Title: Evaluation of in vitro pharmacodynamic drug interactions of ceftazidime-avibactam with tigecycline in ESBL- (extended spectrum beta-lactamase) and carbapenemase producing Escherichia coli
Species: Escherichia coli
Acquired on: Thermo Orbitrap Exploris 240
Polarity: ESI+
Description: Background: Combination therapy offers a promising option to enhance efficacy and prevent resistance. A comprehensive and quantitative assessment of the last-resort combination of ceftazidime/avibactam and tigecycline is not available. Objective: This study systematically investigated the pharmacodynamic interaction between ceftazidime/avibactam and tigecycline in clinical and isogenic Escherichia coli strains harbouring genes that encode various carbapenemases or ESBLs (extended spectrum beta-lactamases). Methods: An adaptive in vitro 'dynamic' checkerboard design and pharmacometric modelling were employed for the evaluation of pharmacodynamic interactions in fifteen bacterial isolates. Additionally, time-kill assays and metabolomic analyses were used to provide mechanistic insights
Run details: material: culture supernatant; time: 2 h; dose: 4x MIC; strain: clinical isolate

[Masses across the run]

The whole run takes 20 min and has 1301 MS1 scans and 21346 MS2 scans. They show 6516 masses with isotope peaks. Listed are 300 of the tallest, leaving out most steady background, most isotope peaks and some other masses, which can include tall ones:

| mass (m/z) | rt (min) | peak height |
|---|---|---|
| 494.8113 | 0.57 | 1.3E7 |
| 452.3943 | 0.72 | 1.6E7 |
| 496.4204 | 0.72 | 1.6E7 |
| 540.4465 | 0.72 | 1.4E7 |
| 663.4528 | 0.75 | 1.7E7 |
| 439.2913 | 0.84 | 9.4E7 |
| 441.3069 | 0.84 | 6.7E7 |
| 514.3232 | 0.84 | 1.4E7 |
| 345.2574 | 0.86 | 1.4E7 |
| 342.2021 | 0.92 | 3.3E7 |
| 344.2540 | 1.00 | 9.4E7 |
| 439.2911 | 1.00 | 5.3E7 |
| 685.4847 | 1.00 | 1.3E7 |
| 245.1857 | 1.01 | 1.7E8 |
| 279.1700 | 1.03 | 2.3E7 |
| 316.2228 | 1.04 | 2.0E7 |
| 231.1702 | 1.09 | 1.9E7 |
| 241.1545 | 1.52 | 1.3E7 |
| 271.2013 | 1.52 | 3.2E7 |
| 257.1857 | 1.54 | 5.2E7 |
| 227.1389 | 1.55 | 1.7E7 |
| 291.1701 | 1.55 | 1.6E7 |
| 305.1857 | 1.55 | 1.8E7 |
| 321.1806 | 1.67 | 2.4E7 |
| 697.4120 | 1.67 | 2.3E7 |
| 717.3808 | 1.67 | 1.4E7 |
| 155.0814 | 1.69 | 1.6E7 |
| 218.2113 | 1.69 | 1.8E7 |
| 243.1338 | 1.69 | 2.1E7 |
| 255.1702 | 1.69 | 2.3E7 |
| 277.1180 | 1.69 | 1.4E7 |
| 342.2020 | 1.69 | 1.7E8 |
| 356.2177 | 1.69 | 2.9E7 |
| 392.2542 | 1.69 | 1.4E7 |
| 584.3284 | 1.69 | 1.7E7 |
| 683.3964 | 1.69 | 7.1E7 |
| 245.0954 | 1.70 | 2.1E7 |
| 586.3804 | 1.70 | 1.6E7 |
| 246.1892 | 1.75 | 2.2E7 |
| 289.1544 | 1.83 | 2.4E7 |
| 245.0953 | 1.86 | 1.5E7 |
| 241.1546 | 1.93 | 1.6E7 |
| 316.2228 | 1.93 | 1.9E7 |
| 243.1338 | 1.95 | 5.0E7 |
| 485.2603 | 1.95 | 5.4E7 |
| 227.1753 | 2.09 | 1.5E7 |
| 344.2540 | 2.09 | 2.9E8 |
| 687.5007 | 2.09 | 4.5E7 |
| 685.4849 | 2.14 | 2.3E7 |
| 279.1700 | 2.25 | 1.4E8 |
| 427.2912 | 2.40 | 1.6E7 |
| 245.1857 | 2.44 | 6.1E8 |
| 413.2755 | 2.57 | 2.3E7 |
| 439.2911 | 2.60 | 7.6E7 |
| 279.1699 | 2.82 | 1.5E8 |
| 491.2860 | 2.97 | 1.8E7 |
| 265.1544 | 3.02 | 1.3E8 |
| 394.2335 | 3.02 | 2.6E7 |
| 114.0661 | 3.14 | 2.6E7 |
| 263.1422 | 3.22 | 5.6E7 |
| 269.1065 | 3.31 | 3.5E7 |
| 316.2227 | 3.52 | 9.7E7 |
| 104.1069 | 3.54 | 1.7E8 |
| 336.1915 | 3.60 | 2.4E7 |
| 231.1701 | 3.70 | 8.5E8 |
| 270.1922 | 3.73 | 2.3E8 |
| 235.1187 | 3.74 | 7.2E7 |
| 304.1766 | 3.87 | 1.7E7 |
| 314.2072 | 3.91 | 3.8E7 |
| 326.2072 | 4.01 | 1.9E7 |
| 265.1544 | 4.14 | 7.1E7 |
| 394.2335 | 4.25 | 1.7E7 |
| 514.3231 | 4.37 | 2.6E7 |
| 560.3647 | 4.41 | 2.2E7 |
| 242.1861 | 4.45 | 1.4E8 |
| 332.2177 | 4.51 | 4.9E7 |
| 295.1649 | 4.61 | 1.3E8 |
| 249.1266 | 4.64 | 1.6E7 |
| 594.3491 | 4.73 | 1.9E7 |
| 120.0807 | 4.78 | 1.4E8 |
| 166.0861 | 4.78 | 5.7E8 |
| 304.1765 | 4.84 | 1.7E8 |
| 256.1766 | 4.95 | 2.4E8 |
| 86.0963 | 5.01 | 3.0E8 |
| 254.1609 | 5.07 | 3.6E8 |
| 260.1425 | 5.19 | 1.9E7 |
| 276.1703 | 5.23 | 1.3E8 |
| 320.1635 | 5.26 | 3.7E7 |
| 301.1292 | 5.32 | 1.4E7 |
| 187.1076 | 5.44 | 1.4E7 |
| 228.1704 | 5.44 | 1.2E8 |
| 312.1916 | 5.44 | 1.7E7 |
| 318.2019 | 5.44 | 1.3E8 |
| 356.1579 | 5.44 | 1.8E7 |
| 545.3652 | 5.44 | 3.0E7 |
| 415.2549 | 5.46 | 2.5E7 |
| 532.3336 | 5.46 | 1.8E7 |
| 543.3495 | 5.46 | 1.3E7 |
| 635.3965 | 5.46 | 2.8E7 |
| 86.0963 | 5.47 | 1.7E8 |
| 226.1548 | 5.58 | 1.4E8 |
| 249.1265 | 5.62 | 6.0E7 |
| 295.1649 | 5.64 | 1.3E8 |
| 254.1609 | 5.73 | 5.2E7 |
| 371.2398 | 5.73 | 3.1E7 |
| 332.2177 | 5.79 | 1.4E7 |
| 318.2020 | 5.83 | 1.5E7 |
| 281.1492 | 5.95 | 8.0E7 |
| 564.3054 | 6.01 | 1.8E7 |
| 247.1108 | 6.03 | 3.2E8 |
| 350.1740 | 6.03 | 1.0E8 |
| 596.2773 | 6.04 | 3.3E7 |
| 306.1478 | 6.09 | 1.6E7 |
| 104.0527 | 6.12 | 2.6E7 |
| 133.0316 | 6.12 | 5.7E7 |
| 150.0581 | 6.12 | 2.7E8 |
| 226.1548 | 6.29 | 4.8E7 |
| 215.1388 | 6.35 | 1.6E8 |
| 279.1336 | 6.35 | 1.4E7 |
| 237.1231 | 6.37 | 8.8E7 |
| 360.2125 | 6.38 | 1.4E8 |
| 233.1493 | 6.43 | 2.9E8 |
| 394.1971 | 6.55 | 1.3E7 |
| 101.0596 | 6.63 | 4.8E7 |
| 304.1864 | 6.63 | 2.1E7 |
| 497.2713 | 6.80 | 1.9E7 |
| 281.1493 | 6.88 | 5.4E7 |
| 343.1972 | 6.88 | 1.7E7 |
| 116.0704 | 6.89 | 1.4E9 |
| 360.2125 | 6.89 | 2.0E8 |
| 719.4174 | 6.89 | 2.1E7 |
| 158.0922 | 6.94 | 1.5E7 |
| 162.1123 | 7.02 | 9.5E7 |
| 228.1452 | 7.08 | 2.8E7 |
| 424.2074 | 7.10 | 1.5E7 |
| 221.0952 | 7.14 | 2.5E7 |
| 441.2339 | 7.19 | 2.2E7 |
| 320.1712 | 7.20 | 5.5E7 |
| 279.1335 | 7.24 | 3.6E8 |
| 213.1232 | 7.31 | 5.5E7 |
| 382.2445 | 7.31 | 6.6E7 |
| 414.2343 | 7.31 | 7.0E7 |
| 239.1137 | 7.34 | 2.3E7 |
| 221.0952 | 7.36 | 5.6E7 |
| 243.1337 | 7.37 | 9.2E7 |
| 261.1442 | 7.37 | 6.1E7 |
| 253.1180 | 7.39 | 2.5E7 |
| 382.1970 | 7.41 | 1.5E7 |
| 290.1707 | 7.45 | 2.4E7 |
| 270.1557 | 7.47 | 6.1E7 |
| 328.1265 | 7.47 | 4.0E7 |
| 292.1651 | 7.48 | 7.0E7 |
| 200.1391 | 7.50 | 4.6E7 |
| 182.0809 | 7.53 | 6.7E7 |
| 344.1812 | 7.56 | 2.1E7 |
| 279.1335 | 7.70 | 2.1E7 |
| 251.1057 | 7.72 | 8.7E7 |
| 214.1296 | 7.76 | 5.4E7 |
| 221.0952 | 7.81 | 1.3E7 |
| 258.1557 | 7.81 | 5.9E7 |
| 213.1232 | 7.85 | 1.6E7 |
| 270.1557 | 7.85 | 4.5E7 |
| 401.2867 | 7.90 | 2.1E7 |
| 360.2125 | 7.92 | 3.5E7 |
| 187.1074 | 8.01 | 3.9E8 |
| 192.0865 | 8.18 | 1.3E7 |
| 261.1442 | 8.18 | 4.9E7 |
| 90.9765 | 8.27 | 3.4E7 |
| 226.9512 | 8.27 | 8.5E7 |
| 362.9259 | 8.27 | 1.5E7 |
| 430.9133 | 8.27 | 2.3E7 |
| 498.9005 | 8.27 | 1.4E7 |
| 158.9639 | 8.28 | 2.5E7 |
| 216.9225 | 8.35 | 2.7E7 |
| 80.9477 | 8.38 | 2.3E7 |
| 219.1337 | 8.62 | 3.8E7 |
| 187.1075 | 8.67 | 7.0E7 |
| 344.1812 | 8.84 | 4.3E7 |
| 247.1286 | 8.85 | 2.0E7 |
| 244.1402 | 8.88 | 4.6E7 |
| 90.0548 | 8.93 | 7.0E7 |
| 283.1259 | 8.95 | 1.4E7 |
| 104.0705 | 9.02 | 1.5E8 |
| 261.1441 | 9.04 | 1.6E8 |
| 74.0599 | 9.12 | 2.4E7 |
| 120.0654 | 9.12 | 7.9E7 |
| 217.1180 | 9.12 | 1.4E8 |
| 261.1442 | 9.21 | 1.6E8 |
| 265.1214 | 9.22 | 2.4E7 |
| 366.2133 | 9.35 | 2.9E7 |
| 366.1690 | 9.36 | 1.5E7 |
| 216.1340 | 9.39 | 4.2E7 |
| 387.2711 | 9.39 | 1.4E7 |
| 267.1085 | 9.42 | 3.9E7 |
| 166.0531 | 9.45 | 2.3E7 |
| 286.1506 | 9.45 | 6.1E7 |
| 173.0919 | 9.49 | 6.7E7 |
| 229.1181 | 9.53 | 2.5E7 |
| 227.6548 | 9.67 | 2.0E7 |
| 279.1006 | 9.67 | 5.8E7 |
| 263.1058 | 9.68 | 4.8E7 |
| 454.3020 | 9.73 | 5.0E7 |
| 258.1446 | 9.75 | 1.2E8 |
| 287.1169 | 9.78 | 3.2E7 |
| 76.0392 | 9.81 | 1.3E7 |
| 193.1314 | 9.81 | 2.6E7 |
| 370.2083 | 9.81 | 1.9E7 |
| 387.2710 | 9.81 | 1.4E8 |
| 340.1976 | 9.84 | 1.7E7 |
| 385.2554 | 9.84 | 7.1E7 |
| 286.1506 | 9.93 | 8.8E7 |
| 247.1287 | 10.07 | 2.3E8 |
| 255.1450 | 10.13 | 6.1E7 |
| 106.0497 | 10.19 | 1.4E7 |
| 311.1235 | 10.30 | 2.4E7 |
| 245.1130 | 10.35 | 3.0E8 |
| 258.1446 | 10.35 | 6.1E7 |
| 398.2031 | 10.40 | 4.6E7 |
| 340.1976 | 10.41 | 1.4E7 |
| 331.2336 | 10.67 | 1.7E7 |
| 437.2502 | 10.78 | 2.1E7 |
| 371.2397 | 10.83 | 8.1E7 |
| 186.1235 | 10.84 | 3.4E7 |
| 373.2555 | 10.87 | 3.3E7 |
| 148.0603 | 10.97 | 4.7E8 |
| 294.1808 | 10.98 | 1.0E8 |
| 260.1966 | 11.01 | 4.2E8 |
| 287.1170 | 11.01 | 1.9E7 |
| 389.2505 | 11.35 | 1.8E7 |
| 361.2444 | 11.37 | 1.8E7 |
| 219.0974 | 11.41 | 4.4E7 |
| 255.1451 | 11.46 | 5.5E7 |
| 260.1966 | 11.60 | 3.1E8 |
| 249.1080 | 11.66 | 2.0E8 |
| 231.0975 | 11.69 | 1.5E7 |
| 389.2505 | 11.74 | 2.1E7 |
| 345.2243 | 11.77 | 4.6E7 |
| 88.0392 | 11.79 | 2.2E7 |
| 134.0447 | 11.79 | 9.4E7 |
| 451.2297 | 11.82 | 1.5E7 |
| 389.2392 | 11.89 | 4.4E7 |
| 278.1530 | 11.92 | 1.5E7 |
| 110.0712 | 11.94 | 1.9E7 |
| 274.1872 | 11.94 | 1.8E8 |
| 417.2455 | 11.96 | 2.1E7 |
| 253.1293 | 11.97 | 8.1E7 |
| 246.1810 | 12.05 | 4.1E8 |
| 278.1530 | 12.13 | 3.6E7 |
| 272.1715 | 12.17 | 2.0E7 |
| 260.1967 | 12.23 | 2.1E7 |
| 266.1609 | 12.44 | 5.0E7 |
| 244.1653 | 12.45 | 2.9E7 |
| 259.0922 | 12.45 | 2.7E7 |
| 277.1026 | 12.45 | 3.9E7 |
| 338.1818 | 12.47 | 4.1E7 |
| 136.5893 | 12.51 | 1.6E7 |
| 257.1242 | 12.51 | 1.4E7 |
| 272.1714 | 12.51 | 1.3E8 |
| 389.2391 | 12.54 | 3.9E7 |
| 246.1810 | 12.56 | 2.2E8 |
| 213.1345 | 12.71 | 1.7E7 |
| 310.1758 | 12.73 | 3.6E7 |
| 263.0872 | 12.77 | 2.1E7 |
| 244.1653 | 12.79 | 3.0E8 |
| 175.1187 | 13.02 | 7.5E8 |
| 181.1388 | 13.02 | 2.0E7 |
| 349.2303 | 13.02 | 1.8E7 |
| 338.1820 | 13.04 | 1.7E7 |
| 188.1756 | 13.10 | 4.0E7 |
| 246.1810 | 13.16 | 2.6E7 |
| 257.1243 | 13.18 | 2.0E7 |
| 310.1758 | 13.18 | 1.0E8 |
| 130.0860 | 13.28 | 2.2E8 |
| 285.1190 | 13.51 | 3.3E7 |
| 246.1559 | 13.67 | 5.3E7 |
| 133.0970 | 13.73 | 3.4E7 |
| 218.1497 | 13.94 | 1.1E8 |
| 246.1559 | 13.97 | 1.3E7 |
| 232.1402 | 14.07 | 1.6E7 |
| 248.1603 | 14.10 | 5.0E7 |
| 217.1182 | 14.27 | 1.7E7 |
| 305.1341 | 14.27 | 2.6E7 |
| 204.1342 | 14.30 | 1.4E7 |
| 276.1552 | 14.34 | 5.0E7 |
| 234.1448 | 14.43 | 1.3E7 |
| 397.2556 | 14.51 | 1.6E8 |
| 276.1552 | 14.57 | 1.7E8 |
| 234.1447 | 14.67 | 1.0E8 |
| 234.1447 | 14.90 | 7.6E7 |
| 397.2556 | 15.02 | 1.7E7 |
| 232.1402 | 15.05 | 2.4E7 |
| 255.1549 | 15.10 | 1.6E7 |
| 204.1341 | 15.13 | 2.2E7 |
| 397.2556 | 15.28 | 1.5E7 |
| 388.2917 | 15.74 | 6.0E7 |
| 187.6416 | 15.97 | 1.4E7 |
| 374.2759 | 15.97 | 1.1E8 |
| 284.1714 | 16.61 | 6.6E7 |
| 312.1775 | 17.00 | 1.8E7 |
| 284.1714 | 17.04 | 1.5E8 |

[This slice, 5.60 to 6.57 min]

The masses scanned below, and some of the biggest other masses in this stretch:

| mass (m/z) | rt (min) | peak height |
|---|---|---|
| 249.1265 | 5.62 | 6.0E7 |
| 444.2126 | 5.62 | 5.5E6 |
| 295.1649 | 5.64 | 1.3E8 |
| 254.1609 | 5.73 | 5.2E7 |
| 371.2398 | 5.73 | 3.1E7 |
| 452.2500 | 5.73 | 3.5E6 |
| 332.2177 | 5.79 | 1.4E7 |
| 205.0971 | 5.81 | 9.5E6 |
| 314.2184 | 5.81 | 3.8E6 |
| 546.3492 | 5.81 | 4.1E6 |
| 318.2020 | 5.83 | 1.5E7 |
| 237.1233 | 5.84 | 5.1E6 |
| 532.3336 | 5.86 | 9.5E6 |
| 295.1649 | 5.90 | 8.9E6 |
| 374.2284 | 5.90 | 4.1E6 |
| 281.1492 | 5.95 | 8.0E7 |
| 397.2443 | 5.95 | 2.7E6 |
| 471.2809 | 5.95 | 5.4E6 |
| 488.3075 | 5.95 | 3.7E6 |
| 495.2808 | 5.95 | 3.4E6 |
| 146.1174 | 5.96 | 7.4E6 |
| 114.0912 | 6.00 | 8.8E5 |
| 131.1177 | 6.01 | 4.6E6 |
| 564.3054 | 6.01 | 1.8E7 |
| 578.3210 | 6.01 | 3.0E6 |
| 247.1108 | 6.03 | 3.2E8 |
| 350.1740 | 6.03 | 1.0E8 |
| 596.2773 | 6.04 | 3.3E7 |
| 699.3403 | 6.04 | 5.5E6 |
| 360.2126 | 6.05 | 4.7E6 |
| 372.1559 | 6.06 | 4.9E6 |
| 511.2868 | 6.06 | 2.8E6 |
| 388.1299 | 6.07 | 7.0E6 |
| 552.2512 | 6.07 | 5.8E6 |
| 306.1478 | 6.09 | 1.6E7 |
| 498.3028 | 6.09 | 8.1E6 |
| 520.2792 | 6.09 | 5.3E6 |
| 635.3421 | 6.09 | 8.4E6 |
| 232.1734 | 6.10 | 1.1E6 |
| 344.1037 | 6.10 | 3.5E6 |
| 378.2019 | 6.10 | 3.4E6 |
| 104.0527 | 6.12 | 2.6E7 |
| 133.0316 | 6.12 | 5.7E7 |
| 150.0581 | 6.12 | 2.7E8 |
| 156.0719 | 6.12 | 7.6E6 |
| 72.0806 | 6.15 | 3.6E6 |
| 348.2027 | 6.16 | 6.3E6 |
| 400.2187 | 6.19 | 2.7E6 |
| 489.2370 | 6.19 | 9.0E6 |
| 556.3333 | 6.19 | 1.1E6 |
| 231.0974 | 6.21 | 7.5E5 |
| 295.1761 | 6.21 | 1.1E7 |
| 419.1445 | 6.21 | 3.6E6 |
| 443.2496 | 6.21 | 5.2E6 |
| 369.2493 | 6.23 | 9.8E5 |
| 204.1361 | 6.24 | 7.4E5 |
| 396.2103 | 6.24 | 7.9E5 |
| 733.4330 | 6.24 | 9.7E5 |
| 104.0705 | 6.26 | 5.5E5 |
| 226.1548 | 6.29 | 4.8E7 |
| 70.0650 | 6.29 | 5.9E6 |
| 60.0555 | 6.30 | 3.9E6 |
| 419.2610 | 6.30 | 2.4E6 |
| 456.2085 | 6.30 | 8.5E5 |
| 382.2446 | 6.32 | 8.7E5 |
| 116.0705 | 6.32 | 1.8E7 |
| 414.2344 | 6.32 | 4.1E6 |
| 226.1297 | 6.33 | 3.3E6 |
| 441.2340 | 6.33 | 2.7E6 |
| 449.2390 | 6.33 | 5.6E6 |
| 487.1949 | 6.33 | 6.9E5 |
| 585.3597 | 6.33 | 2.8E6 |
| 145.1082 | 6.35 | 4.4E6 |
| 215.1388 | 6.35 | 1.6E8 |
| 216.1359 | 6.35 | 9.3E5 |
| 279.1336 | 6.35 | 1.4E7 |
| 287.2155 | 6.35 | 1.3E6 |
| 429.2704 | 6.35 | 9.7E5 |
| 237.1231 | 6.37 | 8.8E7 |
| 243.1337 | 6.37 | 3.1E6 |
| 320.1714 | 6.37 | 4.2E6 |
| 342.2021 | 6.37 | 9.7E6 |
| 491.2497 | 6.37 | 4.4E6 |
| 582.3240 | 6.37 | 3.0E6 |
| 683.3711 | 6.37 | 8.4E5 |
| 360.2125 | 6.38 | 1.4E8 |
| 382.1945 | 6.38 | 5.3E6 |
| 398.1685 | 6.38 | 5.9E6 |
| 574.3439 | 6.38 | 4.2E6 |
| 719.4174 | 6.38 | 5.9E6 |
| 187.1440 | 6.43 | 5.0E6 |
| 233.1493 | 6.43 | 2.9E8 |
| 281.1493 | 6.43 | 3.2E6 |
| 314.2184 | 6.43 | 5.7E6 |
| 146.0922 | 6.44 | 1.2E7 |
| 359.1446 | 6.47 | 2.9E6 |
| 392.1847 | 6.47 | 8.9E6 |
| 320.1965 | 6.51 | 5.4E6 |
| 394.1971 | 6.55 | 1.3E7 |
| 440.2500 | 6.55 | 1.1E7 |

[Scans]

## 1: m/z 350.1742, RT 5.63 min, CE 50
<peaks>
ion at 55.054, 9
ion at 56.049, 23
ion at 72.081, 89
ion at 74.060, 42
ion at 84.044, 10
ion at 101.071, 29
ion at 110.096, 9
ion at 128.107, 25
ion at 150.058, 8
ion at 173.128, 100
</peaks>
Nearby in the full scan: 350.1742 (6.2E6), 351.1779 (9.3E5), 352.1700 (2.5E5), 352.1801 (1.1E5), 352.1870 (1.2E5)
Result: [M+H]+ of C14H27N3O5S; a weak lead is Thr-Val-Met, CSCCC(NC(=O)C(NC(=O)C(N)C(C)O)C(C)C)C(=O)O or something close to it. Likely class: Carboxylic acids and derivatives.
Peak assignments:
  173.128 C8H17N2O2+
  150.058 C5H12NO2S+
  128.107 C7H14NO+
  110.096 C7H12N+
  101.071 C4H9N2O+
  84.044 C4H6NO+
  74.060 C3H8NO+
  72.081 C4H10N+
  56.049 C3H6N+
  55.054 C4H7+

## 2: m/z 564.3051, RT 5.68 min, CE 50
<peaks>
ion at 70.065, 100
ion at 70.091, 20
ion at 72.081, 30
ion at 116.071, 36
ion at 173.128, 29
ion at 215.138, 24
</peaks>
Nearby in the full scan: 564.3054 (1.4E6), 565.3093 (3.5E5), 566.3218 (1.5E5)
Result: Low-mass fragments fit 173.128 C8H17N2O2+, 116.071 C5H10NO2+, 72.081 C4H10N+, 70.065 C4H8N+. Possible markers: 70.065 (proline immonium).

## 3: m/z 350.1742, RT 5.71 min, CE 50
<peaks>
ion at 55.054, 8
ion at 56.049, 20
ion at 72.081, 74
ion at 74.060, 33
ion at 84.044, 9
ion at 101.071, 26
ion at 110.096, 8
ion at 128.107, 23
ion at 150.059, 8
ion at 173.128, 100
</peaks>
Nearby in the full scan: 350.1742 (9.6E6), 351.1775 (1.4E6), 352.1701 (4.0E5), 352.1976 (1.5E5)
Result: [M+H]+ of C14H27N3O5S; a weak lead is Thr-Val-Met, CSCCC(NC(=O)C(NC(=O)C(N)C(C)O)C(C)C)C(=O)O or something close to it. Likely class: Carboxylic acids and derivatives.
Peak assignments:
  173.128 C8H17N2O2+
  150.059 C5H12NO2S+
  128.107 C7H14NO+
  110.096 C7H12N+
  101.071 C4H9N2O+
  84.044 C4H6NO+
  74.060 C3H8NO+
  72.081 C4H10N+
  56.049 C3H6N+
  55.054 C4H7+

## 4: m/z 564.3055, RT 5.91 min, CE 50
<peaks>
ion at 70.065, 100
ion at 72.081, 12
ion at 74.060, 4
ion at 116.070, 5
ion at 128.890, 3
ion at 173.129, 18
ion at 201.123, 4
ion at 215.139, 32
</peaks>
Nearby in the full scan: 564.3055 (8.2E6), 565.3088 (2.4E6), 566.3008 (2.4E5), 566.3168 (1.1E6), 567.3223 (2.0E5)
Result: Formula candidates: C32H42N3O6+, score 0.12. Low-mass fragments fit 173.129 C8H17N2O2+, 72.081 C4H10N+, 70.065 C4H8N+. Possible markers: 70.065 (proline immonium).

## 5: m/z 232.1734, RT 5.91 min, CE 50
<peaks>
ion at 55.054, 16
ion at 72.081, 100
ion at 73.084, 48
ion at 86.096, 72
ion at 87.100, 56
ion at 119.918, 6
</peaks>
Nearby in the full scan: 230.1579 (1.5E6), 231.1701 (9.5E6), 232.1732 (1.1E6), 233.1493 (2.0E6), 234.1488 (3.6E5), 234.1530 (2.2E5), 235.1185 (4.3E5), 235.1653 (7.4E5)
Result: [M+H]+ of C11H22N2O3; a weak lead is ValylIsoleucine, CCC(C)C(NC(=O)C(N)C(C)C)C(=O)O or something close to it. Likely class: Carboxylic acids and derivatives. The selected precursor is its M+1 isotope peak.

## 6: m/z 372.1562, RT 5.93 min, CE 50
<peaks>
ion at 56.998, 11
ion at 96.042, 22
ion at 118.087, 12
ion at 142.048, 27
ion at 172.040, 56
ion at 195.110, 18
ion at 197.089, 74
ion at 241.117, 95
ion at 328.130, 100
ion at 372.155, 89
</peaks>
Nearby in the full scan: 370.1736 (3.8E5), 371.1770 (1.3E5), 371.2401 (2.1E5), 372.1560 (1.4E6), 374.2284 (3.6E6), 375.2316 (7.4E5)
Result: This mass peaks at the same time as that of scan 1, and the two masses fit one molecule, C14H27N3O5S, as [M+H]+ there and [M+Na]+ here. [M+Na]+ of C14H27N3O5S; a weak lead is Thr-Val-Met, CSCCC(NC(=O)C(NC(=O)C(N)C(C)O)C(C)C)C(=O)O or something close to it.
Peak assignments:
  372.155 C14H27N3NaO5S+ (precursor)
  328.130 C12H23N3NaO4S+ (C2H4O lost)
  241.117 C9H18N2NaO4+
  197.089 C7H14N2NaO3+
  195.110 C8H16N2NaO2+
  142.048 C4H9NNaO3+
  96.042 C3H7NNaO+
  56.998 C2HO2+

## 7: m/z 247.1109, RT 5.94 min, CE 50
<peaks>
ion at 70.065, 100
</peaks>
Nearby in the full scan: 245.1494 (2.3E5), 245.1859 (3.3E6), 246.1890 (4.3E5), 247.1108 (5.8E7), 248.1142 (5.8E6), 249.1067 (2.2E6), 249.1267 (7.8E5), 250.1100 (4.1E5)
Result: [M+H]+ of C10H18N2O3S; a weak lead is Methionylproline, CSCCC(N)C(=O)N1CCCC1C(=O)O or something close to it. Likely class: Carboxylic acids and derivatives. A better scan would help confirm this.
Peak assignments:
  70.065 C4H8N+

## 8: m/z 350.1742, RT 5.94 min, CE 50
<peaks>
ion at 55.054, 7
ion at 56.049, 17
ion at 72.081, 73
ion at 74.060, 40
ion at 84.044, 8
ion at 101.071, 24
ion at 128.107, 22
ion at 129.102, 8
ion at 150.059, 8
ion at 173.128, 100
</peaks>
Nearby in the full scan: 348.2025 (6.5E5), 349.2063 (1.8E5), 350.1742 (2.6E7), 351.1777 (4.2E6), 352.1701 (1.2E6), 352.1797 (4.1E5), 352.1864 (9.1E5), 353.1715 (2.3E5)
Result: [M+H]+ of C14H27N3O5S; a weak lead is Thr-Val-Met, CSCCC(NC(=O)C(NC(=O)C(N)C(C)O)C(C)C)C(=O)O or something close to it. Likely class: Carboxylic acids and derivatives.
Peak assignments:
  173.128 C8H17N2O2+
  150.059 C5H12NO2S+
  129.102 C6H13N2O+
  128.107 C7H14NO+
  101.071 C4H9N2O+
  84.044 C4H6NO+
  74.060 C3H8NO+
  72.081 C4H10N+
  56.049 C3H6N+
  55.054 C4H7+

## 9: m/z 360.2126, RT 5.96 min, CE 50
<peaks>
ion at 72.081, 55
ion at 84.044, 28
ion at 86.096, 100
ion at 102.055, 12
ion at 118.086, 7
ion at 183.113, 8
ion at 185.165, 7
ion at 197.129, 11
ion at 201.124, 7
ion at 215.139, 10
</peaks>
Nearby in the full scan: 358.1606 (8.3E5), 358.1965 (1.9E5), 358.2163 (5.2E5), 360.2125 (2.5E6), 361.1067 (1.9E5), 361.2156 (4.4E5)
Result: [M+H]+ of C16H29N3O6; a weak lead is Glu-Val-Leu, CC(C)CC(NC(=O)C(NC(=O)C(N)CCC(=O)O)C(C)C)C(=O)O or something close to it. Likely class: Polypeptides.
Peak assignments:
  215.139 C10H19N2O3+
  201.124 C9H17N2O3+
  197.129 C10H17N2O2+
  185.165 C10H21N2O+
  183.113 C9H15N2O2+
  118.086 C5H12NO2+
  102.055 C4H8NO2+
  86.096 C5H12N+
  84.044 C4H6NO+
  72.081 C4H10N+

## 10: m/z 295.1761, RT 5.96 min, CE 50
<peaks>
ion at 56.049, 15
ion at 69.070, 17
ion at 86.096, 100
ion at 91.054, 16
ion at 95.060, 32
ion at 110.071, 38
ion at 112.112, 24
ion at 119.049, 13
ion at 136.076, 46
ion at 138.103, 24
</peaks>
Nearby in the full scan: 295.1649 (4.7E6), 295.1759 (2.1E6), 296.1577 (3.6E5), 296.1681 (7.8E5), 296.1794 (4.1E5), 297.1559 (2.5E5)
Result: C14H23N4O3+; most likely C14H22N4O3 as [M+H]+. No structure assigned. Likely class: Carboxylic acids and derivatives. A better scan would help confirm this. The spectrum may be mixed.
Peak assignments:
  138.103 C7H12N3+
  136.076 C8H10NO+
  119.049 C8H7O+
  112.112 C7H14N+
  110.071 C5H8N3+
  95.060 C5H7N2+
  91.054 C7H7+
  86.096 C5H12N+
  69.070 C5H9+
  56.049 C3H6N+

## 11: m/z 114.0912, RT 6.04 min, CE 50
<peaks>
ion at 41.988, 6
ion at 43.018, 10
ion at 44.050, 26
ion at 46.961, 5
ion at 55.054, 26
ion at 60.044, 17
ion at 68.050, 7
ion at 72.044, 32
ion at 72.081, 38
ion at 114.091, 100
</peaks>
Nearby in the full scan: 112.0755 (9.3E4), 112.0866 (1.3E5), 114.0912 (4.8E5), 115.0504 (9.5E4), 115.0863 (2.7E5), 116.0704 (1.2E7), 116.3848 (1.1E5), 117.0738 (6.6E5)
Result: Ion formula C6H12NO+; adduct and structure open.
Peak assignments:
  114.091 C6H12NO+ (precursor)
  72.081 C4H10N+ (C2H2O lost)
  72.044 C3H6NO+ (C3H6 lost)
  68.050 C4H6N+ (C2H6O lost)
  60.044 C2H6NO+ (C4H6 lost)
  55.054 C4H7+ (C2H5NO lost)
  44.050 C2H6N+ (C4H6O lost)
  43.018 C2H3O+ (C4H9N lost)

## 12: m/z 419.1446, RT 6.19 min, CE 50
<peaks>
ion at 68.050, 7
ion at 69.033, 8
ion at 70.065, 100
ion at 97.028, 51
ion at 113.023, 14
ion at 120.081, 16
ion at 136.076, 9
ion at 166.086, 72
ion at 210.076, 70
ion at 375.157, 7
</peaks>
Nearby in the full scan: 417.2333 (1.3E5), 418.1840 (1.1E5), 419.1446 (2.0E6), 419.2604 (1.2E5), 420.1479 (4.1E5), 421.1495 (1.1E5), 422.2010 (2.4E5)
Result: The ion at 210.076 would be the monomer if this is a proton-bound dimer. Formula candidates: C20H23N2O8+, score 0.82. Top candidate: [M+H]+ of C20H22N2O8. If C20H23N2O8+: peaks explained: 210.076 C10H12NO4+, 166.086 C9H12NO2+, 136.076 C8H10NO+, 120.081 C8H10N+, 113.023 C5H5O3+, 97.028 C5H5O2+, 70.065 C4H8N+, 69.033 C4H5O+, 68.050 C4H6N+.

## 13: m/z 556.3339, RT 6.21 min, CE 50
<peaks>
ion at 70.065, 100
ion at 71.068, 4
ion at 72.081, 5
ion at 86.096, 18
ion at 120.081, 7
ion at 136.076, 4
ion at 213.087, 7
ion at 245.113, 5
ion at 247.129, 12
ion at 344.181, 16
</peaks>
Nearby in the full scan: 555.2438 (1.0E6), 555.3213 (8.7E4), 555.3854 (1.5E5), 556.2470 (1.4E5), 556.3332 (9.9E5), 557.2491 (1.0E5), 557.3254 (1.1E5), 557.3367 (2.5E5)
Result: C26H46N5O8+; most likely C26H45N5O8 as [M+H]+. No structure assigned.
Peak assignments:
  344.181 C15H26N3O6+
  247.129 C10H19N2O5+
  245.113 C10H17N2O5+
  213.087 C9H13N2O4+
  120.081 C8H10N+
  86.096 C5H12N+
  72.081 C4H10N+
  70.065 C4H8N+

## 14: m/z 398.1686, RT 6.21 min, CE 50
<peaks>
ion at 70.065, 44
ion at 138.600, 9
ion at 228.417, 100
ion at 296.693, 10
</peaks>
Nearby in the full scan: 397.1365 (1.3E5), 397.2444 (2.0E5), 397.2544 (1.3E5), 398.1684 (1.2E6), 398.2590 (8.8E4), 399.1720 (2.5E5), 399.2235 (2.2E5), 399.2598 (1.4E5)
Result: Ion formula C16H29KN3O6+; adduct and structure open. This ion alone may not settle the call. Much of the strong signal is not assigned to this ion.

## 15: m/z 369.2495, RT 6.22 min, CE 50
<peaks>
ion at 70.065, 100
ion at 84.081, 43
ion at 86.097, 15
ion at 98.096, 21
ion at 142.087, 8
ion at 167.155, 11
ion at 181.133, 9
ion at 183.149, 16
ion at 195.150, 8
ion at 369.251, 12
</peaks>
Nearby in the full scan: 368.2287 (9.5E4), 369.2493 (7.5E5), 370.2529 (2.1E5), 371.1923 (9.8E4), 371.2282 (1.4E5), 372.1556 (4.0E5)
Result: Best ion formula, uncertain: C18H33N4O4+.
Peak assignments:
  369.251 C18H33N4O4+ (precursor)
  195.150 C11H19N2O+
  183.149 C10H19N2O+
  181.133 C10H17N2O+
  167.155 C10H19N2+
  142.087 C7H12NO2+
  98.096 C6H12N+
  86.097 C5H12N+
  84.081 C5H10N+
  70.065 C4H8N+

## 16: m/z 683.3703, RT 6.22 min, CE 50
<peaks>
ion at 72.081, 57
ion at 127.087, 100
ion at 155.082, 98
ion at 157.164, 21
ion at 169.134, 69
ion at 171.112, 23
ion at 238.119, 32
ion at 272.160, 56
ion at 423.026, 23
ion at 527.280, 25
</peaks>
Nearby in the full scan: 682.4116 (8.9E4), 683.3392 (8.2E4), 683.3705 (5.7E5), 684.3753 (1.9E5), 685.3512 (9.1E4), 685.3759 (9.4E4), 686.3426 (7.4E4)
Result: Low-mass fragments fit 171.112 C8H15N2O2+, 169.134 C9H17N2O+, 127.087 C6H11N2O+, 72.081 C4H10N+.

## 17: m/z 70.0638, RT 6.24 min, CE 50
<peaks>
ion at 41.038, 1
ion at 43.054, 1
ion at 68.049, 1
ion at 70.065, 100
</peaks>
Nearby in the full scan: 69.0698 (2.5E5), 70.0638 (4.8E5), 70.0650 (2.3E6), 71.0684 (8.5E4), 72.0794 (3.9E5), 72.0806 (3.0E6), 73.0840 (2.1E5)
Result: Best ion formula, uncertain: C4H8N+.
Peak assignments:
  70.065 C4H8N+ (precursor)
  43.054 C3H7+ (HCN lost)
  41.038 C3H5+ (CH3N lost)

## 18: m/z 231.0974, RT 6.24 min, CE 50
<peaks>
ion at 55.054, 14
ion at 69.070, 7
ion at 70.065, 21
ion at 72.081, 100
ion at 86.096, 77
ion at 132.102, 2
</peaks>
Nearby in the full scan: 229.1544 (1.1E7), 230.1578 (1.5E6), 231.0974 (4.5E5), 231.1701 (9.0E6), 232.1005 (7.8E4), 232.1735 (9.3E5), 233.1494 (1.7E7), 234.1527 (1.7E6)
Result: Best ion formula, uncertain: C9H15N2O5+. The spectrum may be mixed.
Peak assignments:
  86.096 C5H12N+
  72.081 C4H10N+
  70.065 C4H8N+
  69.070 C5H9+
  55.054 C4H7+

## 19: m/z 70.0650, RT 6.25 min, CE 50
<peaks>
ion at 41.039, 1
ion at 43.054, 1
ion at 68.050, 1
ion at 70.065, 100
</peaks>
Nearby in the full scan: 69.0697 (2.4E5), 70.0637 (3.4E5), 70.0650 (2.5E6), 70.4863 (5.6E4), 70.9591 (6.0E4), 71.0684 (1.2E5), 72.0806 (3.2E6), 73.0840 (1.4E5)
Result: Ion formula C4H8N+; adduct and structure open.
Peak assignments:
  70.065 C4H8N+ (precursor)
  43.054 C3H7+ (HCN lost)
  41.039 C3H5+ (CH3N lost)

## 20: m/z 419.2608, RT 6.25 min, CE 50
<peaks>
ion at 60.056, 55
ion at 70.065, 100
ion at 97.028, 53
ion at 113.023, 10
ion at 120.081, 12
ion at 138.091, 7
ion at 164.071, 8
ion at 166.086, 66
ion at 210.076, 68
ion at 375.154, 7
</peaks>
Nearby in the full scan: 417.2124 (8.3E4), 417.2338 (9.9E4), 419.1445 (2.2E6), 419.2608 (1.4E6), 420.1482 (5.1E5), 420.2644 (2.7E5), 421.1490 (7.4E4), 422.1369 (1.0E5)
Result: Low-mass fragments fit 166.086 C9H12NO2+, 138.091 C8H12NO+, 120.081 C8H10N+, 113.023 C5H5O3+, 97.028 C5H5O2+, 70.065 C4H8N+. Possible markers: 70.065 (proline immonium). The spectrum may be mixed.

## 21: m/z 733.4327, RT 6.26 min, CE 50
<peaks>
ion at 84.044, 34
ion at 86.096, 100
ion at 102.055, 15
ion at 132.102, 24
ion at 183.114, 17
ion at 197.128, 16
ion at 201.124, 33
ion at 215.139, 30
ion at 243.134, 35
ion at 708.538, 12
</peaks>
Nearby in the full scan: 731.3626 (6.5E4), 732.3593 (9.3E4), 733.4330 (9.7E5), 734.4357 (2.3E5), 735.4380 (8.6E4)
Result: Low-mass fragments fit 132.102 C6H14NO2+, 102.055 C4H8NO2+, 86.096 C5H12N+, 84.044 C4H6NO+. Possible markers: 86.096 (leucine or isoleucine immonium), 84.044 (glutamate or glutamine fragment).

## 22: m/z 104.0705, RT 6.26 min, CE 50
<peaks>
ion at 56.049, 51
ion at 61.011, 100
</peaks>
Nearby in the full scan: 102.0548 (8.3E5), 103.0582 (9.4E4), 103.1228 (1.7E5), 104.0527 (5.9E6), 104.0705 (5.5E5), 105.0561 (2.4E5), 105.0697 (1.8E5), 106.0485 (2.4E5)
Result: C4H10NO2+; most likely C4H9NO2 as [M+H]+. No structure assigned. Much of the strong signal is not assigned to this ion. The spectrum may be mixed.

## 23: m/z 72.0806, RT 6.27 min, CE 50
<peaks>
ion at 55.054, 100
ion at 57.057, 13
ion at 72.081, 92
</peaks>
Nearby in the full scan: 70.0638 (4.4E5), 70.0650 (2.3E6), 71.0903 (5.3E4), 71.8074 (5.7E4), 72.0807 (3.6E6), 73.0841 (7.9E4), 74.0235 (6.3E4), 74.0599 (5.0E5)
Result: Ion formula C4H10N+; adduct and structure open.
Peak assignments:
  72.081 C4H10N+ (precursor)
  55.054 C4H7+ (NH3 lost)

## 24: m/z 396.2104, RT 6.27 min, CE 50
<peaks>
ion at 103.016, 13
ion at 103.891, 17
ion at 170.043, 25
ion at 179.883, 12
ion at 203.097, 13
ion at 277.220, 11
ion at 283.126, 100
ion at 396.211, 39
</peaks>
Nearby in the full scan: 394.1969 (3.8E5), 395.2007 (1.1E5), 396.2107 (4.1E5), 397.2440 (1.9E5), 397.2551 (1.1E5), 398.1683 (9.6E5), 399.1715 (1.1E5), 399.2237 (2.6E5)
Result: Best ion formula, uncertain: C17H31N3NaO6+. A better scan would help confirm this.
Candidates for C17H31N3O6 [M+Na]+, with the chance of each:
  CC(C)CC(N)C(=O)N1CCCC1C(=O)NC(C)C(=O)OCC(O)CO (in silico), p=5%
  Leu-Leu-Glu, CC(C)CC(N)C(=O)NC(CC(C)C)C(=O)NC(CCC(=O)O)C(=O)O, p=5%
  other, p=90%
Peak assignments:
  396.211 C17H31N3NaO6+ (precursor)
  283.126 C11H20N2NaO5+
  170.043 C5H9NNaO4+
  103.016 C5H4NaO+

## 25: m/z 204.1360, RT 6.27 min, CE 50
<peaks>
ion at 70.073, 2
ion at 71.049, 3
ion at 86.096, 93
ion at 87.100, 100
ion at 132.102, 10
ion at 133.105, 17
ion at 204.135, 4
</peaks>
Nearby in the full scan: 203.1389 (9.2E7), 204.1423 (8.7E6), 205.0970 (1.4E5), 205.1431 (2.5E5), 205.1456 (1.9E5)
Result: Low-mass fragments fit 132.102 C6H14NO2+, 86.096 C5H12N+. Possible markers: 86.096 (leucine or isoleucine immonium). The spectrum may be mixed.

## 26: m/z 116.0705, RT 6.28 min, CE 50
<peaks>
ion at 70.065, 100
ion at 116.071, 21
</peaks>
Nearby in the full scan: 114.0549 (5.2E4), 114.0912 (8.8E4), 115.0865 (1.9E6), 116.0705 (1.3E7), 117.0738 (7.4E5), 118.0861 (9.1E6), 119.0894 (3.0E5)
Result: [M+H]+ of C5H9NO2, probably Proline, O=C(O)C1CCCN1. Likely class: Carboxylic acids and derivatives. A better scan would help confirm this.
Candidates for C5H9NO2 [M+H]+, with the chance of each:
  Proline, O=C(O)C1CCCN1, p=84%
  other, p=16%
Peak assignments:
  116.071 C5H10NO2+ (precursor)
  70.065 C4H8N+ pyrrolinium (proline/pyrrolidine immonium)

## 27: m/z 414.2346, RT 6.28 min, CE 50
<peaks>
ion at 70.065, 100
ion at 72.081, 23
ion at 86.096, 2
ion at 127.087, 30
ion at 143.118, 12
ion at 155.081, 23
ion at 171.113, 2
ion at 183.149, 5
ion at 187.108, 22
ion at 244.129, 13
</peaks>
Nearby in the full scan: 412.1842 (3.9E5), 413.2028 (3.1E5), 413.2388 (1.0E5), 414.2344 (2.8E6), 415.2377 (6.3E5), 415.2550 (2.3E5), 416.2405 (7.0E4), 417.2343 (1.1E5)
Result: [M+H]+ of C18H31N5O6; a weak lead is CC(N)C(=O)NC(C(=O)NCC(=O)N1CCCC1C(=O)NC(C)C(=O)O)C(C)C or something close to it. Likely class: Polypeptides.
Candidates for C18H31N5O6 [M+H]+, with the chance of each:
  CC(N)C(=O)NC(C(=O)NCC(=O)N1CCCC1C(=O)NC(C)C(=O)O)C(C)C, p=39%
  CC(NC(=O)C1CCCN1C(=O)CNC(=O)C(C)NC(=O)C(N)C(C)C)C(=O)O (in silico), p=3%
  other, p=58%
Peak assignments:
  244.129 C10H18N3O4+
  187.108 C8H15N2O3+
  183.149 C10H19N2O+
  155.081 C7H11N2O2+
  143.118 C7H15N2O+
  127.087 C6H11N2O+
  72.081 C4H10N+
  70.065 C4H8N+

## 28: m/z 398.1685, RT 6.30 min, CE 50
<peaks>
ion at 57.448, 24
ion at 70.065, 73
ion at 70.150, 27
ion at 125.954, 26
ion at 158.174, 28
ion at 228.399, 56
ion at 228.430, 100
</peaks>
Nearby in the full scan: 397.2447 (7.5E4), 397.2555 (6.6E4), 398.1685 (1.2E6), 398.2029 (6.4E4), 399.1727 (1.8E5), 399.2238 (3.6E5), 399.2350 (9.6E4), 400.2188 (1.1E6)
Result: Ion formula C16H29KN3O6+; adduct and structure open. This ion alone may not settle the call. Much of the strong signal is not assigned to this ion.

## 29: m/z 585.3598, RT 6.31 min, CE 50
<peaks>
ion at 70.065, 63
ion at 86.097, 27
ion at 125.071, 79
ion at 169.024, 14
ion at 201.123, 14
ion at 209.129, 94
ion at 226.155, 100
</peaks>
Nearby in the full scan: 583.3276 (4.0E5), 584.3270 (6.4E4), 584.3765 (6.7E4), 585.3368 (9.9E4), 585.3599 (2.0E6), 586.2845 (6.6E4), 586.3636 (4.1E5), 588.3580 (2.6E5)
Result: Low-mass fragments fit 169.024 C6H5N2O4+, 125.071 C6H9N2O+, 86.097 C5H12N+, 70.065 C4H8N+. Possible markers: 86.097 (leucine or isoleucine immonium), 70.065 (proline immonium).

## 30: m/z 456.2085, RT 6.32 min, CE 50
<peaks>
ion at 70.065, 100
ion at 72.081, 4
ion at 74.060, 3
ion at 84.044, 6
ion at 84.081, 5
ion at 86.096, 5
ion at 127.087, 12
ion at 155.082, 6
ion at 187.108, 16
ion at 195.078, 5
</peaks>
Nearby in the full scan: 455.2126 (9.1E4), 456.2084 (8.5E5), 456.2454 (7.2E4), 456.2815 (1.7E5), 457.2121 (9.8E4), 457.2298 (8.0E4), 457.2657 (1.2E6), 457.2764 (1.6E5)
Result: Best ion formula, uncertain: C19H30N5O8+.
Peak assignments:
  187.108 C8H15N2O3+
  155.082 C7H11N2O2+
  127.087 C6H11N2O+
  86.096 C5H12N+
  84.081 C5H10N+
  84.044 C4H6NO+
  70.065 C4H8N+

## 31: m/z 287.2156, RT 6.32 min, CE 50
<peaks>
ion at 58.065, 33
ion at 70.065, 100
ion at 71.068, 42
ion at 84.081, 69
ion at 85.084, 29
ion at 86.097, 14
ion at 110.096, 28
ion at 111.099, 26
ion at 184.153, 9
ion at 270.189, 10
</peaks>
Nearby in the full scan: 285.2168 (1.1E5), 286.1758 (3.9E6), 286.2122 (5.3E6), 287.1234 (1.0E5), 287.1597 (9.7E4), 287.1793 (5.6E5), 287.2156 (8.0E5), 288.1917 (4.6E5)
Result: C14H28N3O3+; most likely C14H27N3O3 as [M+H]+. No structure assigned. Likely class: Carboxylic acids and derivatives. The selected precursor is its M+1 isotope peak.

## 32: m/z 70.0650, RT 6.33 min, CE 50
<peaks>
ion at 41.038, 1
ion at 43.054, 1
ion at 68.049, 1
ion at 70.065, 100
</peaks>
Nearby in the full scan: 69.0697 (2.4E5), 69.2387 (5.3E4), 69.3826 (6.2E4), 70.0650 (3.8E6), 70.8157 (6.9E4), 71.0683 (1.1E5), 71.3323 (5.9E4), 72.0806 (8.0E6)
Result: Ion formula C4H8N+; adduct and structure open.
Peak assignments:
  70.065 C4H8N+ (precursor)
  43.054 C3H7+ (HCN lost)
  41.038 C3H5+ (CH3N lost)

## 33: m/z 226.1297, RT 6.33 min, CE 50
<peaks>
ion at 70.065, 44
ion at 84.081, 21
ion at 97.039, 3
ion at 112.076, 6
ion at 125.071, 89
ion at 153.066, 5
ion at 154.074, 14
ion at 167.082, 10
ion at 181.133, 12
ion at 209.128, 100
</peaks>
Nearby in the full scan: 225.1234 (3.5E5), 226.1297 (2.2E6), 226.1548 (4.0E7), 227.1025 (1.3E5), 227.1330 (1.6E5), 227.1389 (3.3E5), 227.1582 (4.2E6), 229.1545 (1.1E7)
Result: Low-mass fragments fit 167.082 C8H11N2O2+, 125.071 C6H9N2O+, 84.081 C5H10N+, 70.065 C4H8N+. Possible markers: 84.081 (lysine or pipecolate immonium), 70.065 (proline immonium). The spectrum may be mixed.

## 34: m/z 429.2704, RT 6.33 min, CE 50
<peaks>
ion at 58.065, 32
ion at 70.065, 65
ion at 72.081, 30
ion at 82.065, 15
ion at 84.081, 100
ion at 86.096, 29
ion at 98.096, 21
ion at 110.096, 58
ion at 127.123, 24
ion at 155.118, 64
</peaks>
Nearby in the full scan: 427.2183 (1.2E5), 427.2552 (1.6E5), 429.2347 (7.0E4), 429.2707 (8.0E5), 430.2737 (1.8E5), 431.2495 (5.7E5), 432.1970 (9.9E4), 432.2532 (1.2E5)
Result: [2M+H]+ of C10H18N2O3; a weak lead is H-Pro-Val-OH, CC(C)C(NC(=O)C1CCCN1)C(=O)O or something close to it. Likely class: Carboxylic acids and derivatives. This ion alone may not settle the call.
Peak assignments:
  155.118 C8H15N2O+
  127.123 C7H15N2+
  110.096 C7H12N+
  98.096 C6H12N+
  86.096 C5H12N+
  84.081 C5H10N+
  82.065 C5H8N+
  72.081 C4H10N+
  70.065 C4H8N+
  58.065 C3H8N+

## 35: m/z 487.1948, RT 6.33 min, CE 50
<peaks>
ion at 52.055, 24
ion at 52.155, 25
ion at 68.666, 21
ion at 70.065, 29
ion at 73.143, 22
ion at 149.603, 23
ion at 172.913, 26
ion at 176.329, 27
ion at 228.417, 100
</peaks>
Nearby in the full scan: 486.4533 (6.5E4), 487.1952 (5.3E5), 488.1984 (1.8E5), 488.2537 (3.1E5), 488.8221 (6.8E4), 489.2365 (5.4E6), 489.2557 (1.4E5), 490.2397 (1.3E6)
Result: Ion formula C22H32KN4O6+; adduct and structure open. This ion alone may not settle the call. Much of the strong signal is not assigned to this ion.

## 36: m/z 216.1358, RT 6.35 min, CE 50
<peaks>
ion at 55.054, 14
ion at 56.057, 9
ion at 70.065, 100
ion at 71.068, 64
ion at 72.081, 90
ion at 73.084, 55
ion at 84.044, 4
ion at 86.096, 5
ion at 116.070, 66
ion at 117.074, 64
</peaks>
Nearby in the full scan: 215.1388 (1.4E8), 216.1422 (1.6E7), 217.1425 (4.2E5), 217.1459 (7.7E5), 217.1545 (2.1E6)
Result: Low-mass fragments fit 116.070 C5H10NO2+, 72.081 C4H10N+, 70.065 C4H8N+, 55.054 C4H7+. Possible markers: 70.065 (proline immonium). The spectrum may be mixed.

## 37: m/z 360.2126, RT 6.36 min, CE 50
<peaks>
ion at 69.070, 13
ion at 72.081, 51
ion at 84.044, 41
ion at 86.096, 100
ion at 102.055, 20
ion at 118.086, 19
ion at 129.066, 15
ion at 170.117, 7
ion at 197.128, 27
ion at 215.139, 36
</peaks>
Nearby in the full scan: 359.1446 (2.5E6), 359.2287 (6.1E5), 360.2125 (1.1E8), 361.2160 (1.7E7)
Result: Elutes with scan 14, and the two masses fit one molecule, C16H29N3O6, as [M+K]+ there and [M+H]+ here. [M+H]+ of C16H29N3O6; a weak lead is Glu-Ile-Val, CCC(C)C(NC(=O)C(N)CCC(=O)O)C(=O)NC(C(=O)O)C(C)C or something close to it. Likely class: Polypeptides.
Candidates for C16H29N3O6 [M+H]+, with the chance of each:
  Glu-Ile-Val, CCC(C)C(NC(=O)C(N)CCC(=O)O)C(=O)NC(C(=O)O)C(C)C, p=34%
  Glu-Leu-Val, CC(C)CC(NC(=O)C(N)CCC(=O)O)C(=O)NC(C(=O)O)C(C)C, p=9%
  other, p=57%
Peak assignments:
  215.139 C10H19N2O3+
  197.128 C10H17N2O2+
  170.117 C9H16NO2+
  129.066 C5H9N2O2+
  118.086 C5H12NO2+
  102.055 C4H8NO2+
  86.096 C5H12N+
  84.044 C4H6NO+
  72.081 C4H10N+
  69.070 C5H9+

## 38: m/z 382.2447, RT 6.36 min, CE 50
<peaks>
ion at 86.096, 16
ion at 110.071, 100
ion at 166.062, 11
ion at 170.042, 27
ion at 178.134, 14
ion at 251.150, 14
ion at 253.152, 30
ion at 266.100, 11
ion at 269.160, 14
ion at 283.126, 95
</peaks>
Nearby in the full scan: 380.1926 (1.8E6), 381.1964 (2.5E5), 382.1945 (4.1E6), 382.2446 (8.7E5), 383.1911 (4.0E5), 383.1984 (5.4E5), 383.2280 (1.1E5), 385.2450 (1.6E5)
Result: [M+H]+ of C18H31N5O4; a weak lead is CCC(C)C(N)C(=O)NC(Cc1cnc[nH]1)C(=O)NC(CC(C)C)C(=O)O or something close to it. The spectrum may be mixed.

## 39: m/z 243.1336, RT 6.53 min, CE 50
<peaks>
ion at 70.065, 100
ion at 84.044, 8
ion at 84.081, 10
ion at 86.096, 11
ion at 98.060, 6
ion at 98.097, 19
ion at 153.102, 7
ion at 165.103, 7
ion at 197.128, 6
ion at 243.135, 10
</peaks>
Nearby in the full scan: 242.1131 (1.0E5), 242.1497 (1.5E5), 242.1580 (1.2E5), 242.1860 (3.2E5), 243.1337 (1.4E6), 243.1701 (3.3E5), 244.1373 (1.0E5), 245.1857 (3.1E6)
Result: C11H19N2O4+; most likely C11H18N2O4 as [M+H]+. No structure assigned. Likely class: Carboxylic acids and derivatives.
Peak assignments:
  243.135 C11H19N2O4+ (precursor)
  197.128 C10H17N2O2+ (CH2O2 lost)
  165.103 C9H13N2O+ (C2H6O3 lost)
  153.102 C8H13N2O+ (C3H6O3 lost)
  98.097 C6H12N+
  98.060 C5H8NO+
  86.096 C5H12N+
  84.081 C5H10N+
  84.044 C4H6NO+
  70.065 C4H8N+

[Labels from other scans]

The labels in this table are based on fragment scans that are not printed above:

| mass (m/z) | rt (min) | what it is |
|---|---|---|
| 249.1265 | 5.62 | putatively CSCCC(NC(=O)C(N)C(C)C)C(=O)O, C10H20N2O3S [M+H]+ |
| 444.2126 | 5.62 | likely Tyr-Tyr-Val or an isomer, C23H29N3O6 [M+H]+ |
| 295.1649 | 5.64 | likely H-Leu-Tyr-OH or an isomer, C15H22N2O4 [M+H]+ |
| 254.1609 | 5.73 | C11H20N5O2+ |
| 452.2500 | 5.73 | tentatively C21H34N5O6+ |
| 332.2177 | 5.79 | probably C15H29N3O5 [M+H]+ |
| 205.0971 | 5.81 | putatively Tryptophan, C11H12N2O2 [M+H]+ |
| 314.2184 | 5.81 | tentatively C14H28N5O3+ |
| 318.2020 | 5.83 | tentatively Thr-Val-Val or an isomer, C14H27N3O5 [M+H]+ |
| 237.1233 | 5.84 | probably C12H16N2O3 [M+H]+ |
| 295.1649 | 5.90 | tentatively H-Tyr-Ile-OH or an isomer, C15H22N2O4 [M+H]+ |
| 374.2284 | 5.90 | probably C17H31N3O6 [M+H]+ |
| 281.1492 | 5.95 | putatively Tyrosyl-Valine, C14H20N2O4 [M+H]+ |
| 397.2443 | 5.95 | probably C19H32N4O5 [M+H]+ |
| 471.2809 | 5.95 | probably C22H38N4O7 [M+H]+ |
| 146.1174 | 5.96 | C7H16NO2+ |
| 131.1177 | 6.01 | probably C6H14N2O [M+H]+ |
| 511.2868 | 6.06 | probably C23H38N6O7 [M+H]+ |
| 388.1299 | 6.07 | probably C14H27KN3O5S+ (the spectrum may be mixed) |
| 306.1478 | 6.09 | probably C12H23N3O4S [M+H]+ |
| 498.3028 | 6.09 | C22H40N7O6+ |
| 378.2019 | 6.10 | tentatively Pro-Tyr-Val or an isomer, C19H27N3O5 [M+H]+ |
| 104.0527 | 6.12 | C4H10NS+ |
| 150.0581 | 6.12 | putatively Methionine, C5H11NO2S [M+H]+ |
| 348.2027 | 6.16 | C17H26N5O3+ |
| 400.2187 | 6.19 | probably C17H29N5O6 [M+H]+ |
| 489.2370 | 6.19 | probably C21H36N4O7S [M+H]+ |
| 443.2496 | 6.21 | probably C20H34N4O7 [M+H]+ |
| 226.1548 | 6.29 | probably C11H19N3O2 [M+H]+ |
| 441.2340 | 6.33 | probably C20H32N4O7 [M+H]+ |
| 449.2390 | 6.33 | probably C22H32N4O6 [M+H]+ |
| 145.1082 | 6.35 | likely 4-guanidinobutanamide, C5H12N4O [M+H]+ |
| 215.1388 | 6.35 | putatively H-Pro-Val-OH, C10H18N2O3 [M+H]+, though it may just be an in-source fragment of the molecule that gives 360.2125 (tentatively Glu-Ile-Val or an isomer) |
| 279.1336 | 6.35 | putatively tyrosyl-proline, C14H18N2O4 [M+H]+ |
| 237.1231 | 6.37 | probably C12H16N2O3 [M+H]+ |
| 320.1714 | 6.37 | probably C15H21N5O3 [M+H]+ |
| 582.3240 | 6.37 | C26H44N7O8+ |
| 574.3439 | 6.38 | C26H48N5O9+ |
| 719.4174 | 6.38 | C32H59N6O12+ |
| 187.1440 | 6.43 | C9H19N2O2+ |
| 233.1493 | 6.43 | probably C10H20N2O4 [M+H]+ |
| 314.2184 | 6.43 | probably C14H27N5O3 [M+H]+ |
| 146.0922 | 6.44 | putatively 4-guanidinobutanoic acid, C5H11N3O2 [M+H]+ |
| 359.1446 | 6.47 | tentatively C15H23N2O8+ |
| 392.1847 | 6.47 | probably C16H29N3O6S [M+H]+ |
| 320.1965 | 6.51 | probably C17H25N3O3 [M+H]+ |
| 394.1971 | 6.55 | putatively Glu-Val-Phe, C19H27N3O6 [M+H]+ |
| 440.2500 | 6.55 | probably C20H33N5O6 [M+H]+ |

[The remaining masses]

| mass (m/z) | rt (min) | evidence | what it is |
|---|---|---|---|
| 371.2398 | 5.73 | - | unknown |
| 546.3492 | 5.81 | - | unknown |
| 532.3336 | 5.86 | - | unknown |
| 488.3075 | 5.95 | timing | probably [M+NH4]+ of the molecule that gives 471.2809 (C22H38N4O7) |
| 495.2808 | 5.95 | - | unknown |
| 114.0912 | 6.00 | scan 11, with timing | probably [M+H-NH3]+ of the molecule that gives 131.1177 (C6H14N2O) |
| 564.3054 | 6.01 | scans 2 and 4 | unknown |
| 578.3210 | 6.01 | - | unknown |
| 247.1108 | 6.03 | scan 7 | tentatively Methionylproline or an isomer, C10H18N2O3S [M+H]+ |
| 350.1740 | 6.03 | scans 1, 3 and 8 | tentatively Thr-Val-Met or an isomer, C14H27N3O5S [M+H]+ |
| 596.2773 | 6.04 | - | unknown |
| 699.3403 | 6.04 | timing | probably [2M+H]+ of the molecule that gives 350.1740 (tentatively Thr-Val-Met or an isomer) |
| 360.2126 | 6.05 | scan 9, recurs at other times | tentatively Glu-Val-Leu or an isomer, C16H29N3O6 [M+H]+ (perhaps background, or a peak's tail) |
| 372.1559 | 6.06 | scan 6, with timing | probably [M+Na]+ of the molecule that gives 350.1740 (tentatively Thr-Val-Met or an isomer) |
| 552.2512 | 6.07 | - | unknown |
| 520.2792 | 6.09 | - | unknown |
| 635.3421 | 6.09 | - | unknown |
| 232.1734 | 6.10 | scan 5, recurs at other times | perhaps an isotope peak of C11H23N2O3+ (perhaps background, or a peak's tail) |
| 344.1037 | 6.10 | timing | probably [M+K]+ of the molecule that gives 306.1478 (C12H23N3O4S) |
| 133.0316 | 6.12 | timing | probably [M+H-NH3]+ of the molecule that gives 150.0581 (putatively Methionine) |
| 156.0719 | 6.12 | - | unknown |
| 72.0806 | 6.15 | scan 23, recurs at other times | C4H10N+ (perhaps background, or a peak's tail) |
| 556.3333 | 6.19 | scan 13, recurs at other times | probably C26H45N5O8 [M+H]+ (perhaps background, or a peak's tail) |
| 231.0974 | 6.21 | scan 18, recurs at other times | tentatively C9H15N2O5+ (the spectrum may be mixed) (perhaps background, or a peak's tail) |
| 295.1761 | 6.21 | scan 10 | probably C14H22N4O3 [M+H]+ (the spectrum may be mixed) |
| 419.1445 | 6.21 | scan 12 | unknown |
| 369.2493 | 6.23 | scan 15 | tentatively C18H33N4O4+ |
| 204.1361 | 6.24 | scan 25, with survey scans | probably an isotope peak of 203.1388 |
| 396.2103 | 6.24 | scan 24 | tentatively C17H31N3NaO6+ |
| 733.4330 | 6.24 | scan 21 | unknown |
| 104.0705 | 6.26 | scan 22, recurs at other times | probably C4H9NO2 [M+H]+ (the spectrum may be mixed) (perhaps background, or a peak's tail) |
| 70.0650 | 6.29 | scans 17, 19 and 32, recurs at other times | tentatively C4H8N+ (perhaps background, or a peak's tail) |
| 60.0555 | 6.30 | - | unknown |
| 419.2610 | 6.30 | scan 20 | unknown |
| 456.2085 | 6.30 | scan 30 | tentatively C19H30N5O8+ |
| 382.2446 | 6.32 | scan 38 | tentatively CCC(C)C(N)C(=O)NC(Cc1cnc[nH]1)C(=O)NC(CC(C)C)C(=O)O or an isomer, C18H31N5O4 [M+H]+ (the spectrum may be mixed) |
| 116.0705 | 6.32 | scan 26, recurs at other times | likely Proline, C5H9NO2 [M+H]+ (perhaps background, or a peak's tail) |
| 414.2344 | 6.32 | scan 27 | tentatively CC(N)C(=O)NC(C(=O)NCC(=O)N1CCCC1C(=O)NC(C)C(=O)O)C(C)C or an isomer, C18H31N5O6 [M+H]+ |
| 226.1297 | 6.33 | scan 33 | unknown |
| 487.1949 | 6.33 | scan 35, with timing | probably [M+K]+ of the molecule that gives 449.2390 (C22H32N4O6) |
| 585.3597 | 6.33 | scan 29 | unknown |
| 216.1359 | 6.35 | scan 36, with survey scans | probably an isotope peak of 215.1388 |
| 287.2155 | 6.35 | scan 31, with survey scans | probably an isotope peak of 286.2122 |
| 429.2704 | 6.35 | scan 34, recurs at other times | tentatively H-Pro-Val-OH or an isomer, C10H18N2O3 [2M+H]+ (perhaps background, or a peak's tail) |
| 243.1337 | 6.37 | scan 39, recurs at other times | probably C11H18N2O4 [M+H]+ (perhaps background, or a peak's tail) |
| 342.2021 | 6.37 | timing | probably [M+H-H2O]+ of the molecule that gives 360.2125 (tentatively Glu-Ile-Val or an isomer) |
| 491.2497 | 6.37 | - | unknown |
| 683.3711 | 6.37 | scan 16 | unknown |
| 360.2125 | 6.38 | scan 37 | tentatively Glu-Ile-Val or an isomer, C16H29N3O6 [M+H]+ |
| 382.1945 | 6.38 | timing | probably [M+Na]+ of the molecule that gives 360.2125 (tentatively Glu-Ile-Val or an isomer) |
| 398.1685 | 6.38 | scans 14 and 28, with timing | probably [M+K]+ of the molecule that gives 360.2125 (tentatively Glu-Ile-Val or an isomer) |
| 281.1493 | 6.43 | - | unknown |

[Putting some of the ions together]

- At 5.95 min, 2 masses probably come from one molecule, C22H38N4O7: 471.2809 [M+H]+ and 488.3075 [M+NH4]+.
- At 6.01 min, 2 masses probably come from one molecule, C6H14N2O: 131.1177 [M+H]+ and 114.0912 [M+H-NH3]+.
- At 6.03 min, 3 masses probably come from one molecule, tentatively Thr-Val-Met or an isomer (C14H27N3O5S): 350.1740 [M+H]+, 372.1559 [M+Na]+ and 699.3403 [2M+H]+.
- At 6.09 min, 2 masses probably come from one molecule, C12H23N3O4S: 306.1478 [M+H]+ and 344.1037 [M+K]+.
- At 6.12 min, 2 masses probably come from one molecule, putatively Methionine (C5H11NO2S): 150.0581 [M+H]+ and 133.0316 [M+H-NH3]+.
- At 6.33 min, 2 masses probably come from one molecule, C22H32N4O6: 449.2390 [M+H]+ and 487.1949 [M+K]+.
- At 6.38 min, 4 masses probably come from one molecule, tentatively Glu-Ile-Val or an isomer (C16H29N3O6): 360.2125 [M+H]+, 382.1945 [M+Na]+, 398.1685 [M+K]+ and 342.2021 [M+H-H2O]+.